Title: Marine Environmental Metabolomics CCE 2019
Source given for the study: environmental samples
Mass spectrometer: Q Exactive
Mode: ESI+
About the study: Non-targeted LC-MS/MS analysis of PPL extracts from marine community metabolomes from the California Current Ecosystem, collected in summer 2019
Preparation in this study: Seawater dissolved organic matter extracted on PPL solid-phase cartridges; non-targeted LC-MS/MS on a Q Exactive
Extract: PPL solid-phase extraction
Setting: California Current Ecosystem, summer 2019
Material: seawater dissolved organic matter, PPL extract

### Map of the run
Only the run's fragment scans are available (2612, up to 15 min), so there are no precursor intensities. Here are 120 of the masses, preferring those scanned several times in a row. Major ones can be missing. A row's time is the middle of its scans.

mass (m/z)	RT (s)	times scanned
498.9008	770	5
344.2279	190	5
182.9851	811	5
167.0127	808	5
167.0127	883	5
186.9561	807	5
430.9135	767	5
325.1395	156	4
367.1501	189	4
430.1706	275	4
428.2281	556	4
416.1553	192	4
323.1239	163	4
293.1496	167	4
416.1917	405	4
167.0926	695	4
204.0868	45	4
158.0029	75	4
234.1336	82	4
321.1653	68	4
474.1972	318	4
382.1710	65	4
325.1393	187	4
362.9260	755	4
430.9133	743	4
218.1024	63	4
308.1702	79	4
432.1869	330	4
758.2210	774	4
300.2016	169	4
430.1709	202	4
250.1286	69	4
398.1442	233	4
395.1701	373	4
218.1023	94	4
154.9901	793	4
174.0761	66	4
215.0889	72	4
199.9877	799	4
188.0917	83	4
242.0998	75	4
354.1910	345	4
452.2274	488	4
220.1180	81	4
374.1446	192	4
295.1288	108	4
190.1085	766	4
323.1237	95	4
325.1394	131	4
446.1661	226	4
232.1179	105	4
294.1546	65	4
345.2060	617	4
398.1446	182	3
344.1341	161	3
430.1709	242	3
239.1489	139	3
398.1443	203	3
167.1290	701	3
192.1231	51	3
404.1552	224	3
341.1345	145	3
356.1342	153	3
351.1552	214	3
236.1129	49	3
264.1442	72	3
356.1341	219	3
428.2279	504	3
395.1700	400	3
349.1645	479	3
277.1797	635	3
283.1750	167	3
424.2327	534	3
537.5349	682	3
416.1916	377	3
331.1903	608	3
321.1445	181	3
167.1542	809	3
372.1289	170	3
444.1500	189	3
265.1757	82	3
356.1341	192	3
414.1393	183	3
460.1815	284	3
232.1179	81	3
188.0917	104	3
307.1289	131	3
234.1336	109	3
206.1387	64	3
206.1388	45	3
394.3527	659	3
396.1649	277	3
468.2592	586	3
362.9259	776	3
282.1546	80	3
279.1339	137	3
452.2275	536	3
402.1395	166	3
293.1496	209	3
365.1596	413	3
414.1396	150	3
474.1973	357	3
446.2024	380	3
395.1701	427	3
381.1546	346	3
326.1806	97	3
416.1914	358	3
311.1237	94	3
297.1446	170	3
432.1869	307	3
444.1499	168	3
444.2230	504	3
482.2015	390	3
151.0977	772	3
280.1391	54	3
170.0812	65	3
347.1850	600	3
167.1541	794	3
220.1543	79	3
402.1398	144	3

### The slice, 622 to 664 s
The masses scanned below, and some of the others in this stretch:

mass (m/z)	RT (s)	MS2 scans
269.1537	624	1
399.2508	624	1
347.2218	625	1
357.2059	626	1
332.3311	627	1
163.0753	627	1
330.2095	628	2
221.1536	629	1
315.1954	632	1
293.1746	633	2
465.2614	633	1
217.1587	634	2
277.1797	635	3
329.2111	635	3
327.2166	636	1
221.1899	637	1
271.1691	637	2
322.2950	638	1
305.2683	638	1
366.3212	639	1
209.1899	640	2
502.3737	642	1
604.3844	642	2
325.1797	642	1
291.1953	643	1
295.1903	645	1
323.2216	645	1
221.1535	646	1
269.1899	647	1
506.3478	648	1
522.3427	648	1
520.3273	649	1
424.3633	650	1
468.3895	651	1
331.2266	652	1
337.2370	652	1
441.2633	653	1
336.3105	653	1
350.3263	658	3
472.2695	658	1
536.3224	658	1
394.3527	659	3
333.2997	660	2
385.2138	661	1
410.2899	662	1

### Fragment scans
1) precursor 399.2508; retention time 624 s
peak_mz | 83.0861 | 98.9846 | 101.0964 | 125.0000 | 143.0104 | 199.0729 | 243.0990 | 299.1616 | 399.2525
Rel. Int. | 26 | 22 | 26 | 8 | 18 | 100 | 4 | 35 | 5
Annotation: [M+H]+, C18H39O7P, CCCCOCCOP(=O)(OCCOCCCC)OCCOCCCC, Tri(butoxyethyl)phosphate [level 2].
Assigned peaks:
- 83.0861 C6H11+
- 98.9846 H4O4P+
- 101.0964 C6H13O+
- 125.0000 C2H6O4P+
- 143.0104 C2H8O5P+
- 199.0729 C6H16O5P+
- 243.0990 C8H20O6P+ loss of C10H20O
- 299.1616 C12H28O6P+ loss of C6H12O
- 399.2525 precursor

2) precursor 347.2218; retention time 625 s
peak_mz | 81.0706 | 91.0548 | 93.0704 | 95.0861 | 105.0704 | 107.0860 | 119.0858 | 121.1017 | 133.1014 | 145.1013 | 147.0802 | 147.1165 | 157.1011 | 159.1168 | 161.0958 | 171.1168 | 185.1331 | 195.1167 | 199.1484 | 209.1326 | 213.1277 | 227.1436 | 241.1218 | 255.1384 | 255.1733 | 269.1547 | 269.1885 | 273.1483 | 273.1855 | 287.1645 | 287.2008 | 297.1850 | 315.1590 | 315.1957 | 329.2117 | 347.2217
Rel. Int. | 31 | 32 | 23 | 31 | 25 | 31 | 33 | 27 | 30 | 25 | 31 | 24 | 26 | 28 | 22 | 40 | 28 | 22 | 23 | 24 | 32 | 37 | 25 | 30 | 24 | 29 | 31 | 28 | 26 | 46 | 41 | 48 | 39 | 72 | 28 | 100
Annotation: The ion is C21H31O4+.
Assigned peaks:
- 81.0706 C6H9+
- 91.0548 C7H7+
- 93.0704 C7H9+
- 95.0861 C7H11+
- 105.0704 C8H9+
- 107.0860 C8H11+
- 119.0858 C9H11+
- 121.1017 C9H13+
- 133.1014 C10H13+
- 145.1013 C11H13+
- 147.0802 C10H11O+
- 147.1165 C11H15+
- 157.1011 C12H13+ loss of C9H18O4
- 159.1168 C12H15+ loss of C9H16O4
- 161.0958 C11H13O+ loss of C10H18O3
- 171.1168 C13H15+ loss of C8H16O4
- 185.1331 C14H17+ loss of C7H14O4
- 199.1484 C15H19+ loss of C6H12O4
- 213.1277 C15H17O+ loss of C6H14O3
- 227.1436 C16H19O+ loss of C5H12O3
- 269.1547 C18H21O2+
- 273.1483 C17H21O3+ loss of C4H10O
- 273.1855 C18H25O2+ loss of C3H6O2
- 287.1645 C18H23O3+ loss of C3H8O
- 287.2008 C19H27O2+ loss of C2H4O2
- 297.1850 C20H25O2+
- 315.1957 C20H27O3+ loss of CH4O
- 329.2117 C21H29O3+ loss of H2O
- 347.2217 precursor

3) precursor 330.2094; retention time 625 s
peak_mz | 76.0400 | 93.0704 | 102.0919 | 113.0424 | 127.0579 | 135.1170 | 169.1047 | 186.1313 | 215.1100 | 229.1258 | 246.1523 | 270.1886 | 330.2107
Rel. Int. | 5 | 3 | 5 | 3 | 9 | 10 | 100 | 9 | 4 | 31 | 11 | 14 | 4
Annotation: Likely formula C17H31NO3S ([M+H]+, ion C17H32NO3S+).
Assigned peaks:
- 76.0400 C2H6NO2+
- 102.0919 C5H12NO+
- 127.0579 C7H11S+
- 135.1170 C10H15+ loss of C7H17NO3S
- 169.1047 C10H17S+ loss of C7H15NO3
- 186.1313 C10H20NS+ loss of C7H12O3
- 229.1258 C12H21O2S+ loss of C5H11NO
- 246.1523 C12H24NO2S+ loss of C5H8O
- 270.1886 C15H28NOS+ loss of C2H4O2
- 330.2107 precursor

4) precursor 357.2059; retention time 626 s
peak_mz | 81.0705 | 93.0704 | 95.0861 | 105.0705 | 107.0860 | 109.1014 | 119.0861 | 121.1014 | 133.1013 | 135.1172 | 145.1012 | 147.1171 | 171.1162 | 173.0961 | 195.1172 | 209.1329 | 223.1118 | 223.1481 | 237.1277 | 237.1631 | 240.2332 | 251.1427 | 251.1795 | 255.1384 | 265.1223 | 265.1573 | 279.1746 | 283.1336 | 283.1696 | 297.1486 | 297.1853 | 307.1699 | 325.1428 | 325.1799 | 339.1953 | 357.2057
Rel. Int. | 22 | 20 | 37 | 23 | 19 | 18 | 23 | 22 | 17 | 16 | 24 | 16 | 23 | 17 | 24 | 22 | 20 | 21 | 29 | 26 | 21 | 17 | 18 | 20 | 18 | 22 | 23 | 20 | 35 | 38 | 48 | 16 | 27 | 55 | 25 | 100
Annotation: The ion is C22H29O4+.
Assigned peaks:
- 81.0705 C6H9+
- 93.0704 C7H9+
- 95.0861 C7H11+
- 105.0705 C8H9+
- 107.0860 C8H11+
- 109.1014 C8H13+
- 119.0861 C9H11+
- 121.1014 C9H13+
- 133.1013 C10H13+
- 135.1172 C10H15+
- 145.1012 C11H13+
- 147.1171 C11H15+
- 173.0961 C12H13O+ loss of C10H16O3
- 195.1172 C15H15+ loss of C7H14O4
- 209.1329 C16H17+ loss of C6H12O4
- 223.1118 C16H15O+ loss of C6H14O3
- 223.1481 C17H19+ loss of C5H10O4
- 237.1277 C17H17O+ loss of C5H12O3
- 251.1795 C19H23+ loss of C3H6O4
- 255.1384 C17H19O2+ loss of C5H10O2
- 279.1746 C20H23O+ loss of C2H6O3
- 283.1336 C18H19O3+ loss of C4H10O
- 283.1696 C19H23O2+ loss of C3H6O2
- 297.1486 C19H21O3+ loss of C3H8O
- 297.1853 C20H25O2+ loss of C2H4O2
- 307.1699 C21H23O2+
- 325.1799 C21H25O3+ loss of CH4O
- 339.1953 C22H27O3+ loss of H2O
- 357.2057 precursor

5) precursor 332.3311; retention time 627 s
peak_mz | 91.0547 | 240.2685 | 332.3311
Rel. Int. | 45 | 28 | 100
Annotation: The ion is C23H42N+.
Assigned peaks:
- 91.0547 C7H7+
- 240.2685 C16H34N+ loss of C7H8
- 332.3311 precursor

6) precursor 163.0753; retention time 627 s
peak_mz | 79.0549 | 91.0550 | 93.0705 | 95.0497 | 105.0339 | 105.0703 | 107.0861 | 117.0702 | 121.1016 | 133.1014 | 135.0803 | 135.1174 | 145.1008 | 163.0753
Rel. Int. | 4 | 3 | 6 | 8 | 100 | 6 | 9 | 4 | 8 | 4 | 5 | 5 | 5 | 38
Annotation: The ion is C10H11O2+.
Assigned peaks:
- 79.0549 C6H7+ loss of C4H4O2
- 93.0705 C7H9+ loss of C3H2O2
- 95.0497 C6H7O+ loss of C4H4O
- 105.0339 C7H5O+ loss of C3H6O
- 105.0703 C8H9+ loss of C2H2O2
- 107.0861 C8H11+ loss of C2O2
- 135.0803 C9H11O+ loss of CO
- 163.0753 precursor

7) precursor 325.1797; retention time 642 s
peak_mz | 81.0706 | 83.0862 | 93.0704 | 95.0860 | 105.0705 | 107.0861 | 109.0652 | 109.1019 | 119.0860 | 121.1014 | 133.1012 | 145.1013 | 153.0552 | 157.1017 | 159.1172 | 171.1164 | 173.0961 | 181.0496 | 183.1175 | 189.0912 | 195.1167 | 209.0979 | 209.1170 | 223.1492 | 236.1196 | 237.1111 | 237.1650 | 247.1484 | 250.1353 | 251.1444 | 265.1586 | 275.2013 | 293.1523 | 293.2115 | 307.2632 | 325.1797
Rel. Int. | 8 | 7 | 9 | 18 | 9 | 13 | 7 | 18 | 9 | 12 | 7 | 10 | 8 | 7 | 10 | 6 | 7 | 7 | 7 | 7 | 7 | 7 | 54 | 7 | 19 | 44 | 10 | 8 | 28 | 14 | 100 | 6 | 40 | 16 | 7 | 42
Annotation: Best ion formula, uncertain: C21H25O3+.
Assigned peaks:
- 81.0706 C6H9+
- 83.0862 C6H11+
- 93.0704 C7H9+
- 95.0860 C7H11+
- 105.0705 C8H9+
- 107.0861 C8H11+
- 109.0652 C7H9O+
- 109.1019 C8H13+
- 119.0860 C9H11+
- 121.1014 C9H13+
- 133.1012 C10H13+ loss of C11H12O3
- 145.1013 C11H13+ loss of C10H12O3
- 153.0552 C8H9O3+ loss of C13H16
- 157.1017 C12H13+ loss of C9H12O3
- 159.1172 C12H15+ loss of C9H10O3
- 171.1164 C13H15+ loss of C8H10O3
- 173.0961 C12H13O+ loss of C9H12O2
- 183.1175 C14H15+ loss of C7H10O3
- 189.0912 C12H13O2+ loss of C9H12O
- 195.1167 C15H15+ loss of C6H10O3
- 209.1170 C12H17O3+ loss of C9H8
- 223.1492 C17H19+ loss of C4H6O3
- 236.1196 C17H16O+•
- 237.1650 C18H21+ loss of C3H4O3
- 247.1484 C19H19+ loss of C2H6O3
- 250.1353 C18H18O+•
- 251.1444 C18H19O+ loss of C3H6O2
- 265.1586 C19H21O+ loss of C2H4O2
- 325.1797 precursor

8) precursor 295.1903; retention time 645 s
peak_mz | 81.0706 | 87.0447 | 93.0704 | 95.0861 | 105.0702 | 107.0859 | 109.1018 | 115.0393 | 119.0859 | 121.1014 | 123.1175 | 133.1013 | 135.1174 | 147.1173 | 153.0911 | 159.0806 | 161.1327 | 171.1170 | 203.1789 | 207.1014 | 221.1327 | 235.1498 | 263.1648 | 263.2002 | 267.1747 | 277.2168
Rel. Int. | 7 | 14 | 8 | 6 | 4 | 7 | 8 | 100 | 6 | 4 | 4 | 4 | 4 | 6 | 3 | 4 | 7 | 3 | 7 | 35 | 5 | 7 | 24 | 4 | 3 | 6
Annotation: Likely formula C17H26O4 ([M+H]+, ion C17H27O4+).
Assigned peaks:
- 81.0706 C6H9+
- 87.0447 C4H7O2+
- 93.0704 C7H9+
- 95.0861 C7H11+
- 105.0702 C8H9+ loss of C9H18O4
- 107.0859 C8H11+ loss of C9H16O4
- 109.1018 C8H13+ loss of C9H14O4
- 115.0393 C5H7O3+ loss of C12H20O
- 119.0859 C9H11+ loss of C8H16O4
- 123.1175 C9H15+ loss of C8H12O4
- 133.1013 C10H13+ loss of C7H14O4
- 135.1174 C10H15+ loss of C7H12O4
- 147.1173 C11H15+ loss of C6H12O4
- 159.0806 C11H11O+
- 161.1327 C12H17+ loss of C5H10O4
- 207.1014 C12H15O3+ loss of C5H12O
- 263.1648 C16H23O3+ loss of CH4O

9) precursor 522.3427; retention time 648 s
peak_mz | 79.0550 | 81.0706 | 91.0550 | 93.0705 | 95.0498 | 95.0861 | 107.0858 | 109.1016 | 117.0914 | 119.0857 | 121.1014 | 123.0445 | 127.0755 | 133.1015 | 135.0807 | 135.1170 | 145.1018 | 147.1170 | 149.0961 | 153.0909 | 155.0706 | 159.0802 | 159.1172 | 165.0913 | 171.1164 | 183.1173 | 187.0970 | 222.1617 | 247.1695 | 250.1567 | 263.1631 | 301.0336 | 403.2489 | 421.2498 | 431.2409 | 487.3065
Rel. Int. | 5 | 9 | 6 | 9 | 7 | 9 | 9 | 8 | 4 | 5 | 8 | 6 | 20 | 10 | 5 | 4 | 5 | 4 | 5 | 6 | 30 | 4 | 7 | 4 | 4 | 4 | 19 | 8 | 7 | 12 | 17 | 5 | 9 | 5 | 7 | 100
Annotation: Likely formula C29H44O7 ([M+NH4]+, ion C29H48NO7+).
Assigned peaks:
- 79.0550 C6H7+
- 81.0706 C6H9+
- 91.0550 C7H7+
- 93.0705 C7H9+
- 95.0498 C6H7O+
- 95.0861 C7H11+
- 107.0858 C8H11+
- 109.1016 C8H13+
- 117.0914 C6H13O2+
- 119.0857 C9H11+
- 121.1014 C9H13+
- 123.0445 C7H7O2+
- 127.0755 C7H11O2+
- 133.1015 C10H13+
- 135.0807 C9H11O+
- 135.1170 C10H15+
- 145.1018 C11H13+
- 147.1170 C11H15+
- 149.0961 C10H13O+
- 153.0909 C9H13O2+
- 155.0706 C8H11O3+
- 159.0802 C11H11O+
- 159.1172 C12H15+
- 165.0913 C10H13O2+
- 171.1164 C13H15+
- 183.1173 C14H15+
- 187.0970 C9H15O4+
- 247.1695 C16H23O2+
- 250.1567 C15H22O3+•
- 403.2489 C24H35O5+ loss of C5H13NO2
- 487.3065 C29H43O6+ loss of H2O + NH3

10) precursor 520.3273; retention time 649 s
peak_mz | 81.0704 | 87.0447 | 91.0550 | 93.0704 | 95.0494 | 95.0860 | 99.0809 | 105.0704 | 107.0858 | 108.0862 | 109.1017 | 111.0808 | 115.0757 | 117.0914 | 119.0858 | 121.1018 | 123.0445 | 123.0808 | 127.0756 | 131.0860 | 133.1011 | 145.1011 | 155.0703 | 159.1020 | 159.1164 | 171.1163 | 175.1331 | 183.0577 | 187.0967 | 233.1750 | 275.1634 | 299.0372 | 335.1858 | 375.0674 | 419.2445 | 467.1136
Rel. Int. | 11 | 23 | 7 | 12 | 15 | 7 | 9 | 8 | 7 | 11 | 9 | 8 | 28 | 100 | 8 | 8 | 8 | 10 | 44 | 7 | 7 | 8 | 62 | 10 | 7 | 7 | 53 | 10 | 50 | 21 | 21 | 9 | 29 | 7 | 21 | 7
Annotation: Best ion formula, uncertain: C29H46NO7+. A better scan would help confirm this.
Assigned peaks:
- 81.0704 C6H9+
- 87.0447 C4H7O2+
- 91.0550 C7H7+
- 93.0704 C7H9+
- 95.0494 C6H7O+
- 95.0860 C7H11+
- 99.0809 C6H11O+
- 105.0704 C8H9+
- 107.0858 C8H11+
- 109.1017 C8H13+
- 111.0808 C7H11O+
- 115.0757 C6H11O2+
- 117.0914 C6H13O2+
- 119.0858 C9H11+
- 121.1018 C9H13+
- 123.0445 C7H7O2+
- 123.0808 C8H11O+
- 127.0756 C7H11O2+
- 131.0860 C10H11+
- 133.1011 C10H13+
- 145.1011 C11H13+
- 155.0703 C8H11O3+
- 159.1020 C8H15O3+
- 159.1164 C12H15+
- 175.1331 C9H19O3+
- 187.0967 C9H15O4+
- 233.1750 C12H25O4+
- 335.1858 C19H27O5+ loss of C10H19NO2
- 419.2445 C24H35O6+ loss of C5H11NO

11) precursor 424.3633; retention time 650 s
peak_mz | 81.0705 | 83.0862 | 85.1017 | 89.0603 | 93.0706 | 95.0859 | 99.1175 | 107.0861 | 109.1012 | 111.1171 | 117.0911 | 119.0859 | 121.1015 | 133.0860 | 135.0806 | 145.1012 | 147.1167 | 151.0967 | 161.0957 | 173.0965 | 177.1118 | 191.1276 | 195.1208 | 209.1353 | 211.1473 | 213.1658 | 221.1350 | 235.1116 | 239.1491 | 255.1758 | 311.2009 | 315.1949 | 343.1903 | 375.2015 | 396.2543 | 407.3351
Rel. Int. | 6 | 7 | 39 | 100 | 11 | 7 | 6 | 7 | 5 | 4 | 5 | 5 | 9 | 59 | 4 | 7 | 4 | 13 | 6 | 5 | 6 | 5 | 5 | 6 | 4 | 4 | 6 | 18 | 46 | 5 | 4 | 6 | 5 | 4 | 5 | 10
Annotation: [M+NH4]+ of C22H46O6; probably Laureth-5, CCCCCCCCCCCCOCCOCCOCCOCCOCCO or a near isomer.
Assigned peaks:
- 81.0705 C6H9+
- 83.0862 C6H11+
- 85.1017 C6H13+
- 93.0706 C7H9+
- 95.0859 C7H11+
- 99.1175 C7H15+
- 107.0861 C8H11+
- 109.1012 C8H13+
- 111.1171 C8H15+
- 117.0911 C6H13O2+
- 119.0859 C9H11+
- 121.1015 C9H13+
- 135.0806 C9H11O+
- 145.1012 C11H13+
- 147.1167 C11H15+
- 151.0967 C6H15O4+
- 161.0957 C11H13O+
- 191.1276 C9H19O4+
- 239.1491 C10H23O6+ loss of C12H27N

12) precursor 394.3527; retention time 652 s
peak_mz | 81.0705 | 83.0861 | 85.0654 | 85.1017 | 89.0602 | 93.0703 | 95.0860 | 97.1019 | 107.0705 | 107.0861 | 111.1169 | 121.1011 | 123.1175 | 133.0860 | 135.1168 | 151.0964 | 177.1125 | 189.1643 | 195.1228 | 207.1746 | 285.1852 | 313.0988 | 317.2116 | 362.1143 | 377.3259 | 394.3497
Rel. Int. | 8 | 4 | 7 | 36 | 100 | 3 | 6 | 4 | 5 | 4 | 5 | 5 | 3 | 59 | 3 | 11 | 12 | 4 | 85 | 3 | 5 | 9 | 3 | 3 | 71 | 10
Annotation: Likely formula C21H44O5 ([M+NH4]+, ion C21H48NO5+).
Ranked candidates for C21H44O5 [M+NH4]+:
- 2-[2-[2-(2-tridecoxyethoxy)ethoxy]ethoxy]ethanol, CCCCCCCCCCCCCOCCOCCOCCOCCO (0.13)
- 2-[2-[2-(2-tridecan-7-yloxyethoxy)ethoxy]ethoxy]ethanol, CCCCCCC(CCCCCC)OCCOCCOCCOCCO (0.06)
- CCCCCCCCCCCC(C)OCCOCCOCCOCCO (in silico) (0.04)
- not listed (0.77)
Assigned peaks:
- 81.0705 C6H9+
- 83.0861 C6H11+
- 85.0654 C5H9O+
- 85.1017 C6H13+
- 95.0860 C7H11+
- 107.0705 C4H11O3+
- 107.0861 C8H11+
- 111.1169 C8H15+
- 121.1011 C9H13+
- 151.0964 C6H15O4+
- 195.1228 C8H19O5+ loss of C13H29N
- 377.3259 C21H45O5+ loss of NH3
- 394.3497 precursor

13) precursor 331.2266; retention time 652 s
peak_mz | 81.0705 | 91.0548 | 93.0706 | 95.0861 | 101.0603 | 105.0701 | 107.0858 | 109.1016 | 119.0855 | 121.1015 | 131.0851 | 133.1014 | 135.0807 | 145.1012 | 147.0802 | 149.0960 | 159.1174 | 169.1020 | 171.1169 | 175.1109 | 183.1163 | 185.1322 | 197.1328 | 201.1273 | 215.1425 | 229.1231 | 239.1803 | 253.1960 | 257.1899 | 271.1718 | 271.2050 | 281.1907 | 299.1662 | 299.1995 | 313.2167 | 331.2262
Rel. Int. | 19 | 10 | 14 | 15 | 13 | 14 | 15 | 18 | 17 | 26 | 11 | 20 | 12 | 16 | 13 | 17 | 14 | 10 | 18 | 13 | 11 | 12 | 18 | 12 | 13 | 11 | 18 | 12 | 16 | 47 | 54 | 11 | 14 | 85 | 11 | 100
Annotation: The ion is C21H31O3+.
Assigned peaks:
- 81.0705 C6H9+
- 91.0548 C7H7+
- 93.0706 C7H9+
- 95.0861 C7H11+
- 101.0603 C5H9O2+
- 105.0701 C8H9+
- 107.0858 C8H11+
- 109.1016 C8H13+
- 119.0855 C9H11+
- 121.1015 C9H13+
- 131.0851 C10H11+
- 133.1014 C10H13+ loss of C11H18O3
- 135.0807 C9H11O+ loss of C12H20O2
- 145.1012 C11H13+ loss of C10H18O3
- 147.0802 C10H11O+ loss of C11H20O2
- 149.0960 C10H13O+ loss of C11H18O2
- 159.1174 C12H15+ loss of C9H16O3
- 169.1020 C13H13+ loss of C8H18O3
- 171.1169 C13H15+ loss of C8H16O3
- 185.1322 C14H17+ loss of C7H14O3
- 197.1328 C15H17+ loss of C6H14O3
- 201.1273 C14H17O+ loss of C7H14O2
- 229.1231 C15H17O2+ loss of C6H14O
- 239.1803 C18H23+ loss of C3H8O3
- 253.1960 C19H25+ loss of C2H6O3
- 257.1899 C18H25O+ loss of C3H6O2
- 281.1907 C20H25O+
- 313.2167 C21H29O2+ loss of H2O
- 331.2262 precursor

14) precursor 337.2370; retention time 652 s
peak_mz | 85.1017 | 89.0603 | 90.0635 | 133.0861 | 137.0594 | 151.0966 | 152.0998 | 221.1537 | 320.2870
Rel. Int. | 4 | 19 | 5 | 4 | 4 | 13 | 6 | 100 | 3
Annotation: Likely formula C20H32O4 ([M+H]+, ion C20H33O4+).
Assigned peaks:
- 151.0966 C6H15O4+ loss of C14H18
- 221.1537 C14H21O2+ loss of C6H12O2

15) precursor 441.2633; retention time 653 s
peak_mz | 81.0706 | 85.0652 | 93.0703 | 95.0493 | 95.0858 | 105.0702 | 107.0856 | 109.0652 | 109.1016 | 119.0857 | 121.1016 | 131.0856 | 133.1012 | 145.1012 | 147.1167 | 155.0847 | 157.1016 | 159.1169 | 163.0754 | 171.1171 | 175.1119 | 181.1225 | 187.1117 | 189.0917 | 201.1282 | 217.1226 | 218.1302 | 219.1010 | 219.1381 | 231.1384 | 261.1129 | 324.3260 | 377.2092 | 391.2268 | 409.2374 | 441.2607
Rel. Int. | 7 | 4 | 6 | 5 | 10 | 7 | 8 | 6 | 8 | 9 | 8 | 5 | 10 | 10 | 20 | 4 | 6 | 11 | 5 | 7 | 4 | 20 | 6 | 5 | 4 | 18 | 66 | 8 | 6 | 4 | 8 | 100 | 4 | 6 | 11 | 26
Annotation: The ion is C27H37O5+.
Assigned peaks:
- 81.0706 C6H9+
- 85.0652 C5H9O+
- 93.0703 C7H9+
- 95.0493 C6H7O+
- 95.0858 C7H11+
- 105.0702 C8H9+
- 107.0856 C8H11+
- 109.0652 C7H9O+
- 109.1016 C8H13+
- 119.0857 C9H11+
- 121.1016 C9H13+
- 131.0856 C10H11+
- 133.1012 C10H13+
- 145.1012 C11H13+
- 147.1167 C11H15+
- 157.1016 C12H13+
- 159.1169 C12H15+
- 163.0754 C10H11O2+
- 171.1171 C13H15+
- 175.1119 C12H15O+
- 181.1225 C11H17O2+
- 187.1117 C13H15O+
- 189.0917 C12H13O2+
- 201.1282 C14H17O+
- 217.1226 C14H17O2+
- 218.1302 C14H18O2+•
- 219.1381 C14H19O2+
- 231.1384 C15H19O2+
- 261.1129 C15H17O4+ loss of C12H20O
- 391.2268 C26H31O3+
- 409.2374 C26H33O4+ loss of CH4O
- 441.2607 precursor

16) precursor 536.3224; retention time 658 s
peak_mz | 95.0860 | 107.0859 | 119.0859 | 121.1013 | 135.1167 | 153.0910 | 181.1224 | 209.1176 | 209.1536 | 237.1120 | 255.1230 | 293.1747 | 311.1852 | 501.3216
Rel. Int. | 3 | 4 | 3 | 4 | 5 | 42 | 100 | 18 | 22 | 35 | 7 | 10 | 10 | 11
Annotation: Candidate ion formulas, none certain: C29H46NO8+, score 0.72. If C29H46NO8+: peaks explained: 311.1852 C17H27O5+, 293.1747 C17H25O4+, 255.1230 C13H19O5+, 237.1120 C13H17O4+, 209.1536 C13H21O2+, 209.1176 C12H17O3+, 181.1224 C11H17O2+, 153.0910 C9H13O2+, 135.1167 C10H15+, 121.1013 C9H13+, 107.0859 C8H11+. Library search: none.

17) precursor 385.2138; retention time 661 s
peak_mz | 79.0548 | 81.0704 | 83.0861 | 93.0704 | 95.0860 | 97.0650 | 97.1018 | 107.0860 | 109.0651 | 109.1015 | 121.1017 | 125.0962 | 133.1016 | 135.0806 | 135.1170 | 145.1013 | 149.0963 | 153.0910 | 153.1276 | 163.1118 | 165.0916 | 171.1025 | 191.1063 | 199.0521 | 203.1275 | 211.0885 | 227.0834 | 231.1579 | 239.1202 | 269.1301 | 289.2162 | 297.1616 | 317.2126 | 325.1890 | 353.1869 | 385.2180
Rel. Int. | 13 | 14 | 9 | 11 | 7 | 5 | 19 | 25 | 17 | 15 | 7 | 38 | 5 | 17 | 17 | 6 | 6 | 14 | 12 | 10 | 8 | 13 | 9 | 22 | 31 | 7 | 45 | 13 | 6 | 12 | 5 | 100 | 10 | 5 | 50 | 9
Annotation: Fragments with one fitting formula: 171.1025 C9H15O3+, 153.1276 C10H17O+, 149.0963 C10H13O+, 145.1013 C11H13+, 135.1170 C10H15+, 135.0806 C9H11O+, 125.0962 C8H13O+, 121.1017 C9H13+, 109.1015 C8H13+, 109.0651 C7H9O+, 107.0860 C8H11+, 97.1018 C7H13+, 95.0860 C7H11+, 93.0704 C7H9+, 83.0861 C6H11+, 81.0704 C6H9+, 79.0548 C6H7+. No confident formula. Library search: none.

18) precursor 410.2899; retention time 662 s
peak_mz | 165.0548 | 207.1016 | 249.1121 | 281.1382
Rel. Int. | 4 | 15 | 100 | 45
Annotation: Best ion formula, uncertain: C23H40NO5+. A better scan would help confirm this. Some main peaks are unassigned, so the spectrum may be mixed.

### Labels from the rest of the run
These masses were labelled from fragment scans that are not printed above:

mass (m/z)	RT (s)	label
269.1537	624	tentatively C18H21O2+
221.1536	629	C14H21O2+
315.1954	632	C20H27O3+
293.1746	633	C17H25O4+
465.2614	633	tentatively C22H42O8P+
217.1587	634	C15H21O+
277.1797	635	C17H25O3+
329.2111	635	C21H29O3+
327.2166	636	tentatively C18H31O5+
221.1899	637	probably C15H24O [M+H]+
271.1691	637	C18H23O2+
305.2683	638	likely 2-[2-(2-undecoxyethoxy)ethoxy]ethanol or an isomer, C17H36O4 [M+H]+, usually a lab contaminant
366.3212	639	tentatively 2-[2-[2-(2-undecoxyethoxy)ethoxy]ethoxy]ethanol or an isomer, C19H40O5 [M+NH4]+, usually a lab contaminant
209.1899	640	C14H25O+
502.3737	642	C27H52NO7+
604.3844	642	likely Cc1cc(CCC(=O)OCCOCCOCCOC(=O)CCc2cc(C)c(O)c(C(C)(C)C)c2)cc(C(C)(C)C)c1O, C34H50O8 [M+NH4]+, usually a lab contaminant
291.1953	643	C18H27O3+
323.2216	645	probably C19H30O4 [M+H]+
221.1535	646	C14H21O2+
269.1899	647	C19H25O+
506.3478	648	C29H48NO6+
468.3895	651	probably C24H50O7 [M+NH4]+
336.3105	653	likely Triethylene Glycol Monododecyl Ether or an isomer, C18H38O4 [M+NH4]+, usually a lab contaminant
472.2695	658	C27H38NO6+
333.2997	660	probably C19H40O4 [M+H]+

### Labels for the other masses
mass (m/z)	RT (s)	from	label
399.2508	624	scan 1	putatively Tri(butoxyethyl)phosphate, C18H39O7P [M+H]+, usually a lab contaminant
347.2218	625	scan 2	C21H31O4+
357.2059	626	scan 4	C22H29O4+
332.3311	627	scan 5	C23H42N+
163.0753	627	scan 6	C10H11O2+
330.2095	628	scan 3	probably C17H31NO3S [M+H]+
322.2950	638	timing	probably [M+NH4]+ of the molecule that gives 305.2683 (likely 2-[2-(2-undecoxyethoxy)ethoxy]ethanol or an isomer), usually a lab contaminant
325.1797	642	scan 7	tentatively C21H25O3+
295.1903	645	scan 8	probably C17H26O4 [M+H]+
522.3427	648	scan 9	probably C29H44O7 [M+NH4]+
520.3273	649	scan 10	tentatively C29H46NO7+
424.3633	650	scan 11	likely Laureth-5 or an isomer, C22H46O6 [M+NH4]+, usually a lab contaminant
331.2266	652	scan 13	C21H31O3+
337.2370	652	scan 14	probably C20H32O4 [M+H]+
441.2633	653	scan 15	C27H37O5+
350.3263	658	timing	probably [M+NH4]+ of the molecule that gives 333.2997 (C19H40O4)
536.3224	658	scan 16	unknown
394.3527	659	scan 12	probably C21H44O5 [M+NH4]+, in a PEG-type series, so probably a contaminant
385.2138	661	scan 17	unknown
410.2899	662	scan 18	tentatively C23H40NO5+ (the spectrum may be mixed)

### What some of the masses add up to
- At 638 s, 2 masses probably come from one molecule, likely 2-[2-(2-undecoxyethoxy)ethoxy]ethanol or an isomer (C17H36O4), usually a lab contaminant: 305.2683 [M+H]+ and 322.2950 [M+NH4]+.
- At 660 s, 2 masses probably come from one molecule, C19H40O4: 333.2997 [M+H]+ and 350.3263 [M+NH4]+.